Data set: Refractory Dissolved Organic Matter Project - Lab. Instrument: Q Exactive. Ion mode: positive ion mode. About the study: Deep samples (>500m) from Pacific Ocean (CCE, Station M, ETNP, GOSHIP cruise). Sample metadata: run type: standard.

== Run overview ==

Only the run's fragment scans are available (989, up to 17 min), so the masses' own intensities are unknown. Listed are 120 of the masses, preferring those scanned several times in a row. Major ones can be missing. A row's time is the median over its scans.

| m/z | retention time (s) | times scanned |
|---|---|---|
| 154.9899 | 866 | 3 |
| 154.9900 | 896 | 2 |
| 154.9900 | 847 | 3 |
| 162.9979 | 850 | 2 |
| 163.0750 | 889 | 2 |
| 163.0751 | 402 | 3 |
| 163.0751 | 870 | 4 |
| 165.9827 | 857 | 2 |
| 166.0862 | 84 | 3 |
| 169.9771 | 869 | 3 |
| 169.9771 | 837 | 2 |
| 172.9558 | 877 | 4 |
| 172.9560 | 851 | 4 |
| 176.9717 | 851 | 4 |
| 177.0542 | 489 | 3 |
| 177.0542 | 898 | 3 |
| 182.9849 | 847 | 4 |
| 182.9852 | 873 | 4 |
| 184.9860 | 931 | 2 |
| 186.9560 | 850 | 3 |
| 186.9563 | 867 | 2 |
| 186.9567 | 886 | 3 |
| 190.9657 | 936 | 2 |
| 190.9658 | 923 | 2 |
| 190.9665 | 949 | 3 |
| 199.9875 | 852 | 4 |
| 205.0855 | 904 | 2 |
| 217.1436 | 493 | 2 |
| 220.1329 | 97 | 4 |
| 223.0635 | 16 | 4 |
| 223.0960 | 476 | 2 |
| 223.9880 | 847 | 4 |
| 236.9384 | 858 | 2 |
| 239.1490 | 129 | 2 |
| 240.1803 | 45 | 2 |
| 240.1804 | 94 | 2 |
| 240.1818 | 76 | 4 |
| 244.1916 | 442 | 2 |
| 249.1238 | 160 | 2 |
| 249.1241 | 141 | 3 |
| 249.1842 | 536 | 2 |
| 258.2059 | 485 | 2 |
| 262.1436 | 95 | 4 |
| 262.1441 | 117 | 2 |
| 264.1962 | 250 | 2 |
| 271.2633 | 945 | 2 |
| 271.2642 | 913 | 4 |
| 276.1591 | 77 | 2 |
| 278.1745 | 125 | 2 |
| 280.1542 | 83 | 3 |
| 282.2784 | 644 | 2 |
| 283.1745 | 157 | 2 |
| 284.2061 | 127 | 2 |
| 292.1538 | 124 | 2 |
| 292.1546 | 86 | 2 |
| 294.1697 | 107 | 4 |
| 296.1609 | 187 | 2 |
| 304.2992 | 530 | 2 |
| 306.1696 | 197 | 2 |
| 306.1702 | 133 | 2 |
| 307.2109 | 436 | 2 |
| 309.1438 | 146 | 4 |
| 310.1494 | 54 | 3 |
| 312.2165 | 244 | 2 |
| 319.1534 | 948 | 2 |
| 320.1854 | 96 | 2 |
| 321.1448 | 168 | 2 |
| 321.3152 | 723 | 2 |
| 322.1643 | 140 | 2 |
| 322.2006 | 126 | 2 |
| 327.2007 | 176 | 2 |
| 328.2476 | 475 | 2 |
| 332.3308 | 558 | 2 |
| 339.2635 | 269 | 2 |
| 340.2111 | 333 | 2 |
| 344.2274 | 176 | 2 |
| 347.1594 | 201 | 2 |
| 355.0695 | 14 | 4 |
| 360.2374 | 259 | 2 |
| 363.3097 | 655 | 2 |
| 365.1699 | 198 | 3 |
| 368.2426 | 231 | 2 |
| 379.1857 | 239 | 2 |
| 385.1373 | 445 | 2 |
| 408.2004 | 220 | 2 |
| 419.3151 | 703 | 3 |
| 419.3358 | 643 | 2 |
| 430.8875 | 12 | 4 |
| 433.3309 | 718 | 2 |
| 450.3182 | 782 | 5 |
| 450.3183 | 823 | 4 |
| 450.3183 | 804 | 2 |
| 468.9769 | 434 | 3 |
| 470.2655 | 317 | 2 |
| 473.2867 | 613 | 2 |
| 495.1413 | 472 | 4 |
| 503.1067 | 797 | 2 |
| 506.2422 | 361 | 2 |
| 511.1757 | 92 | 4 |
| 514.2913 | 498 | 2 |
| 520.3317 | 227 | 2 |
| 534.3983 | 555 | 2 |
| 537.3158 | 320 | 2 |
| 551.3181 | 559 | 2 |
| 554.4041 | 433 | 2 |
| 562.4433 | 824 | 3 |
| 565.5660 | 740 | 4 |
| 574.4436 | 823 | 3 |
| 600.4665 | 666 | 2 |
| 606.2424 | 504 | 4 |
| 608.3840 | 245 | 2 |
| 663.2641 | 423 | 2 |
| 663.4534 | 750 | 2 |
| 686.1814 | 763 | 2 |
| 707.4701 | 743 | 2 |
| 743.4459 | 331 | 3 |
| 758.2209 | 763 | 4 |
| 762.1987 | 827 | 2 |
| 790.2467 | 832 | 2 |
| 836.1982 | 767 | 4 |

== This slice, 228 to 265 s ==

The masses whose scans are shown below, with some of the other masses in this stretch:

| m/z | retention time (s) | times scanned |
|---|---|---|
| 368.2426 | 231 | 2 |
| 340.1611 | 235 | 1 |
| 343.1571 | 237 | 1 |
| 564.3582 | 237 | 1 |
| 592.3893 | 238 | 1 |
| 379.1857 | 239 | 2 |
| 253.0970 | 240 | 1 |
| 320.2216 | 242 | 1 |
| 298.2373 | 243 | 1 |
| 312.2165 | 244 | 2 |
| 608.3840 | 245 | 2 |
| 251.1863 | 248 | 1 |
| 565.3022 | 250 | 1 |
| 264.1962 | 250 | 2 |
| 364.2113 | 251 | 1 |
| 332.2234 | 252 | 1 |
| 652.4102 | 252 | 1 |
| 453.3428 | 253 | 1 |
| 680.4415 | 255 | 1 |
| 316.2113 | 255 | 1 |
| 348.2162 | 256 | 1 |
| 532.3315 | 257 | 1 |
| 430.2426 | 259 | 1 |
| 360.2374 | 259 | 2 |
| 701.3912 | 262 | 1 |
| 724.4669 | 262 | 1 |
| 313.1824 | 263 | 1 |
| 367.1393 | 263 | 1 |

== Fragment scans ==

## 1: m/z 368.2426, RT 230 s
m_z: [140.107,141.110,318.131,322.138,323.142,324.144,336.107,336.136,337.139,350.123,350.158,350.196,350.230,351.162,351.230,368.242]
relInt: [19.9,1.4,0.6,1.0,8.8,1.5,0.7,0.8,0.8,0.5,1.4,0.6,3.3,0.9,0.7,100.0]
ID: Tentative composition C20H34NO5+. Confidence 0.61.
Peak formulas, by exact mass: 368.242: C20H34NO5+ (precursor); 350.230: C20H32NO4+ (H2O lost); 140.107: C8H14NO+

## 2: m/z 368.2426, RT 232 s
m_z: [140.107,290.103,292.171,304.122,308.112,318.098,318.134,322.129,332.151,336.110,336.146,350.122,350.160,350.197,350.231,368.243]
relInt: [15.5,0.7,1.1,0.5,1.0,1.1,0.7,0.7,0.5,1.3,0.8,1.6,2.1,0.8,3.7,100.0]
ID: Tentative composition C20H34NO5+. Confidence 0.61.
Peak formulas, by exact mass: 368.243: C20H34NO5+ (precursor); 350.231: C20H32NO4+ (H2O lost); 140.107: C8H14NO+

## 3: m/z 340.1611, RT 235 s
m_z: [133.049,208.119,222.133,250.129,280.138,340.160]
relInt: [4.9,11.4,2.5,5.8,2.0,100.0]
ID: Tentative composition C14H22N5O5+. Confidence 0.67. Class: Purine nucleosides.
Structure candidates for C14H21N5O5 [M+H]+, most likely first: 0.28 OCCCCNc1ncnc2c1ncn2C1OC(CO)C(O)C1O; 0.06 CCN(CCO)c1ncnc2c1ncn2C1OC(CO)C(O)C1O; 0.05 CCCCOc1nc(N)nc2c1ncn2C1OC(CO)C(O)C1O; 0.61 other
Peak formulas, by exact mass: 340.160: C14H22N5O5+ (precursor); 280.138: C12H18N5O3+ (C2H4O2 lost); 250.129: C11H16N5O2+ (C3H6O3 lost); 208.119: C9H14N5O+; 133.049: C5H9O4+

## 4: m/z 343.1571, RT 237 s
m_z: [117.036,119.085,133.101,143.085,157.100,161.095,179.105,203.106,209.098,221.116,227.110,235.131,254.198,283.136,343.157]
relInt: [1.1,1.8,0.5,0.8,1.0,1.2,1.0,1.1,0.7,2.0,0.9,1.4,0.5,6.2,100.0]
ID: Mass differences fit C2H4O2 to 283.136. Formula candidates: C17H27O5S+ 0.62. Under C17H27O5S+: fragment formulas: 283.136 C15H23O3S+, 235.131 C14H19O3+, 227.110 C12H19O2S+, 221.116 C13H17O3+, 209.098 C12H17OS+, 203.106 C13H15O2+, 179.105 C11H15O2+, 161.095 C11H13O+, 157.100 C12H13+, 143.085 C11H11+, 133.101 C10H13+, 119.085 C9H11+, 117.036 C5H9OS+.

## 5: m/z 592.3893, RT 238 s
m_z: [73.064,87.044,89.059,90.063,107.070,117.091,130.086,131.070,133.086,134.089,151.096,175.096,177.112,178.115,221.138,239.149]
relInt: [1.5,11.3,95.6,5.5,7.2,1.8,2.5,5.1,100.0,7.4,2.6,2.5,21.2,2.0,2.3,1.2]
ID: Ion C26H58NO13+, likely [M+NH4]+ of C26H54O13; structure open. Confidence 0.77. Class: Organooxygen compounds.
Structure candidates for C26H54O13 [M+NH4]+, most likely first: 0.43 CCOCCOCCOCCOCCOCCOCCOCCOCCOCCOCCOCCOCCO; 0.05 OCCOCCOCCOCCOCCOCCCCOCCOCCOCCOCCOCCOCCO; 0.52 other
Peak formulas, by exact mass: 177.112: C8H17O4+; 133.086: C6H13O3+; 131.070: C6H11O3+; 107.070: C4H11O3+; 89.059: C4H9O2+; 87.044: C4H7O2+

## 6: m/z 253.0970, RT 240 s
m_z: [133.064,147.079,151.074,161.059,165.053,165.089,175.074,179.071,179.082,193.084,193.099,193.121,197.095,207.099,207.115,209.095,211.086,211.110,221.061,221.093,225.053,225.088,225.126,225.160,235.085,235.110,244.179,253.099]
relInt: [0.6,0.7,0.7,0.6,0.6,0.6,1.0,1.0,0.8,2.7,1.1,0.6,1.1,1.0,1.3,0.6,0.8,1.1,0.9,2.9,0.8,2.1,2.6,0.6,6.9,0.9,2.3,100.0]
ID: Mass differences fit H2O to 235.085, C2H2O to 211.086. Small ions: 133.064 C9H9O+.

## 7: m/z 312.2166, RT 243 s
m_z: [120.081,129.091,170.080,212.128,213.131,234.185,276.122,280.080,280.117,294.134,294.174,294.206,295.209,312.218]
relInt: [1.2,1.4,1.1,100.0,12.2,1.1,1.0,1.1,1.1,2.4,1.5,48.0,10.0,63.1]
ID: Mass differences fit H2O to 294.206. Formula candidates: C17H30NO4+ 0.97. The first would be C17H29NO4 as [M+H]+. Under C17H30NO4+: fragment formulas: 294.206 C17H28NO3+, 212.128 C11H18NO3+.

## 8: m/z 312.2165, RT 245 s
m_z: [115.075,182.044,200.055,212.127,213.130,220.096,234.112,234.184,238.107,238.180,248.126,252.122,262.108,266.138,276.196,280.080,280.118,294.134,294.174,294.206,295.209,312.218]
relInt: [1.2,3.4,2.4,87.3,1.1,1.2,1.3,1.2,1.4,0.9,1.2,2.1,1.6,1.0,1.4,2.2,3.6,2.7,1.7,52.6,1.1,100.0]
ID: Mass differences fit H2O to 294.206. Formula candidates: C17H30NO4+ 0.94. The first would be C17H29NO4 as [M+H]+. Under C17H30NO4+: assigned ions: 294.206 C17H28NO3+, 212.127 C11H18NO3+.

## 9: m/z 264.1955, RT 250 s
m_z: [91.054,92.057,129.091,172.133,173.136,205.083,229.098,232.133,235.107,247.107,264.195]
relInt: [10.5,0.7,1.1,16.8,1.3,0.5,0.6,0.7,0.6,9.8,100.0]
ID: Ion C16H26NO2+, likely [M]+ of C16H26NO2; structure open. Confidence 0.89.
Structure candidates, most likely first: 0.21 COC(=O)CCCCC[N+](C)(C)Cc1ccccc1 as [M]+ (in silico); 0.09 methyl 6-[benzyl(ethyl)amino]hexanoate, CCN(CCCCCC(=O)OC)Cc1ccccc1 as [M+H]+; 0.70 other
Peak formulas, by exact mass: 264.195: C16H26NO2+ (precursor); 172.133: C9H18NO2+ (C7H8 lost); 129.091: C7H13O2+; 91.054: C7H7+

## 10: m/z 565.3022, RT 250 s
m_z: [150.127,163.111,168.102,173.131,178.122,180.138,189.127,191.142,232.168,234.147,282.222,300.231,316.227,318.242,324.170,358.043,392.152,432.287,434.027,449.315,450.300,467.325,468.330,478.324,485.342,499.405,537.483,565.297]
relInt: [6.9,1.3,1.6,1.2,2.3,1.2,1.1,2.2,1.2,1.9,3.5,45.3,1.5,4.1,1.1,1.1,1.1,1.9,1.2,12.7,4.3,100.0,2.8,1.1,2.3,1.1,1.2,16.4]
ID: Mass differences fit H3PO4 to 467.325. Small ions: 150.127 C10H16N+.

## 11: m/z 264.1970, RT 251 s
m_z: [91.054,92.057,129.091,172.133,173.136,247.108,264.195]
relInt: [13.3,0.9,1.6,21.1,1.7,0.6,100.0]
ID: Small ions: 172.133 C9H18NO2+, 129.091 C7H13O2+, 91.054 C7H7+. Often a marker: 91.054 (benzyl or tropylium); isomers are possible.

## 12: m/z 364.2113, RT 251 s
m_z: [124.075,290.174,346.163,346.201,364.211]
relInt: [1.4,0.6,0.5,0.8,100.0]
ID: Ion C20H30NO5+, likely [M+H]+ of C20H29NO5; structure open. Confidence 0.72.
Peak formulas, by exact mass: 364.211: C20H30NO5+ (precursor); 290.174: C17H24NO3+ (C3H6O2 lost); 124.075: C7H10NO+

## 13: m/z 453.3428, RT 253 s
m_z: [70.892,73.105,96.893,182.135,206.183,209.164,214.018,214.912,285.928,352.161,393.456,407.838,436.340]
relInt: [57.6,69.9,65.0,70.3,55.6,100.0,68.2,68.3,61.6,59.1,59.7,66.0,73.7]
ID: Composition C24H45N4O4+; not identified further. This scan alone may not settle the call.

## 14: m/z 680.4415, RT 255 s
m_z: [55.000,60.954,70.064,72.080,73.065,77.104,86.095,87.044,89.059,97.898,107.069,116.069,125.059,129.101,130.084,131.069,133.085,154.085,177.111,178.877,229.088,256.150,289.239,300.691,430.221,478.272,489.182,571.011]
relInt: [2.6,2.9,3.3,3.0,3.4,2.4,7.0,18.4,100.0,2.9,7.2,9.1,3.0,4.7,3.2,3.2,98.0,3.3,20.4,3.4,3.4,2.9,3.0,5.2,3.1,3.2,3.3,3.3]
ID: [M+NH4]+ of C30H62O15; a weak lead is OCCOCCOCCOCCOCCOCCOCCCCOCCOCCOCCOCCOCCOCCOCCO or something close to it. Confidence 0.52. Class: Organooxygen compounds.
Peak formulas, by exact mass: 177.111: C8H17O4+; 133.085: C6H13O3+; 107.069: C4H11O3+; 89.059: C4H9O2+; 87.044: C4H7O2+

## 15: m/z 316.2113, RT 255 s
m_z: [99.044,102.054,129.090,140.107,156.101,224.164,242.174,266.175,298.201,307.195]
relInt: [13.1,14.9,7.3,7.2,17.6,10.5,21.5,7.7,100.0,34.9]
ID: Composition C16H30NO5+; not identified further. Confidence 0.98.
Peak formulas, by exact mass: 298.201: C16H28NO4+ (H2O lost); 266.175: C15H24NO3+; 242.174: C13H24NO3+ (C3H6O2 lost); 224.164: C13H22NO2+ (C3H8O3 lost); 156.101: C8H14NO2+; 140.107: C8H14NO+; 129.090: C7H13O2+; 102.054: C4H8NO2+; 99.044: C5H7O2+

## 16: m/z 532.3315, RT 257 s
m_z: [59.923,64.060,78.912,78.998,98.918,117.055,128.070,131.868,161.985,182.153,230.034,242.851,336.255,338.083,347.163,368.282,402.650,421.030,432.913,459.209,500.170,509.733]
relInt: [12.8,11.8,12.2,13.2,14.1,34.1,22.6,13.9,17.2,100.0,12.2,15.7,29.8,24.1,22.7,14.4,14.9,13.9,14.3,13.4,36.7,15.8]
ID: Composition C23H50NO12+; not identified further. This scan alone may not settle the call.

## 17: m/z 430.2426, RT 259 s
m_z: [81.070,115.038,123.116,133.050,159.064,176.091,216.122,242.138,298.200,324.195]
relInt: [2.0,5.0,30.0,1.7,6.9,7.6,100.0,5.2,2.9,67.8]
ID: [M+H]+ of C21H35NO8; best candidate, uncertain: COC(=O)CCC(=O)OCCN1C(C)(C)CC(OC(=O)CCC(=O)OC)CC1(C)C. Confidence 0.66. Class: Carboxylic acids and derivatives.
Structure candidates for C21H35NO8 [M+H]+, most likely first: 0.66 COC(=O)CCC(=O)OCCN1C(C)(C)CC(OC(=O)CCC(=O)OC)CC1(C)C; 0.03 CC1(C)CC(OC(=O)CCCC(=O)O)CC(C)(C)N1CCOC(=O)CCCC(=O)O (in silico); 0.31 other
Peak formulas, by exact mass: 242.138: C12H20NO4+; 216.122: C10H18NO4+; 176.091: C7H14NO4+; 159.064: C7H11O4+; 123.116: C9H15+; 115.038: C5H7O3+

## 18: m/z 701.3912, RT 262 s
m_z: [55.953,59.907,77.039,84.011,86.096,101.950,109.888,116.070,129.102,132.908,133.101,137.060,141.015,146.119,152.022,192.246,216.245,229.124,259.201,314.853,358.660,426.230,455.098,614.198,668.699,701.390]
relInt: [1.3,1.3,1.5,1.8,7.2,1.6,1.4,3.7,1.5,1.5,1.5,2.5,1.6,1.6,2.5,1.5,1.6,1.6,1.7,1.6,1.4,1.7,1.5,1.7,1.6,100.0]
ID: Small ions: 133.101 C10H13+, 129.102 C6H13N2O+, 116.070 C5H10NO2+, 86.096 C5H12N+. Often a marker: 86.096 (leucine or isoleucine immonium); isomers are possible.

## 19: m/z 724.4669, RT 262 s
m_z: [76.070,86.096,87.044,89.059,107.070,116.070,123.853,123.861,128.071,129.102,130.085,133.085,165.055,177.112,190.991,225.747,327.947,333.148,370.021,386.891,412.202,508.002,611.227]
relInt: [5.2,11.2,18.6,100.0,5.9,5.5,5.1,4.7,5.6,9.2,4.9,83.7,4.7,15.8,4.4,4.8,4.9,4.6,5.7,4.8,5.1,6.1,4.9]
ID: Tentative composition C32H70NO16+. Confidence 0.59.
Structure candidates for C32H66O16 [M+NH4]+, most likely first: 0.11 OCCOCCOCCOCCOCCOCCOCCOCCCCOCCOCCOCCOCCOCCOCCOCCO (in silico); 0.04 CCOCCOCCOCCOCCOCCOCCOCCOCCOCCOCCOCCOCCOCCOCCOCCO; 0.85 other
Peak formulas, by exact mass: 333.148: C22H21O3+; 177.112: C8H17O4+; 165.055: C9H9O3+; 133.085: C6H13O3+; 107.070: C4H11O3+; 89.059: C4H9O2+; 87.044: C4H7O2+

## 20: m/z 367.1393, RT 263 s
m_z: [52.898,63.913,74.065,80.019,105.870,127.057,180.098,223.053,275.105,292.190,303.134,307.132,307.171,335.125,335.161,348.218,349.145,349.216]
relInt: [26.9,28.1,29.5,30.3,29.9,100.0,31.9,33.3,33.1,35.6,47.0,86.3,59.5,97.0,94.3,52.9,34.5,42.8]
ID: Tentative composition C18H23O8+. This scan alone may not settle the call.

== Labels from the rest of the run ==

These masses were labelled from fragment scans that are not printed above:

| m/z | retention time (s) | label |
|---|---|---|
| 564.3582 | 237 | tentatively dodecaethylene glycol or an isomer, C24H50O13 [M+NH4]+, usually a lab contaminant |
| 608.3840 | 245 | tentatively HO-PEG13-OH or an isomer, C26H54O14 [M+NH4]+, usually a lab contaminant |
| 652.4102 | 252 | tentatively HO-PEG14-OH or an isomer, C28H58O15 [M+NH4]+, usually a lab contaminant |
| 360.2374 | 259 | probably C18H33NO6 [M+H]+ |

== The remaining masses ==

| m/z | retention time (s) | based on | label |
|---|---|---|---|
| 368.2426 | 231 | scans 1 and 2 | tentatively C20H34NO5+ |
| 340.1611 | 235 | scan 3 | tentatively C14H22N5O5+ |
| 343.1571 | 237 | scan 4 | unknown |
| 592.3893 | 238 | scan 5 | probably C26H54O13 [M+NH4]+ |
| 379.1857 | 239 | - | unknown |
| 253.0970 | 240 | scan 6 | unknown |
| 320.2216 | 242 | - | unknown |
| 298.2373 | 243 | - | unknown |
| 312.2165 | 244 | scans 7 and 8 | unknown |
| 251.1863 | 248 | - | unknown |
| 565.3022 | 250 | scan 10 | unknown |
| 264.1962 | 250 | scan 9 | probably C16H26NO2 [M]+ |
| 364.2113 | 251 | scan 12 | probably C20H29NO5 [M+H]+ |
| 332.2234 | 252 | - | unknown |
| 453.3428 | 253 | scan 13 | probably C24H45N4O4+ |
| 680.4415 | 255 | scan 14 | tentatively OCCOCCOCCOCCOCCOCCOCCCCOCCOCCOCCOCCOCCOCCOCCO or an isomer, C30H62O15 [M+NH4]+, usually a lab contaminant |
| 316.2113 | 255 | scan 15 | C16H30NO5+ |
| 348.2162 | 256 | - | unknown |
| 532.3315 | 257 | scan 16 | probably C23H50NO12+ |
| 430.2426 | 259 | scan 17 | tentatively COC(=O)CCC(=O)OCCN1C(C)(C)CC(OC(=O)CCC(=O)OC)CC1(C)C, C21H35NO8 [M+H]+, usually a lab contaminant |
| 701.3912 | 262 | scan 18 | unknown |
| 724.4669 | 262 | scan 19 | tentatively C32H70NO16+ |
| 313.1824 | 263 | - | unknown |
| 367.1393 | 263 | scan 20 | tentatively C18H23O8+ |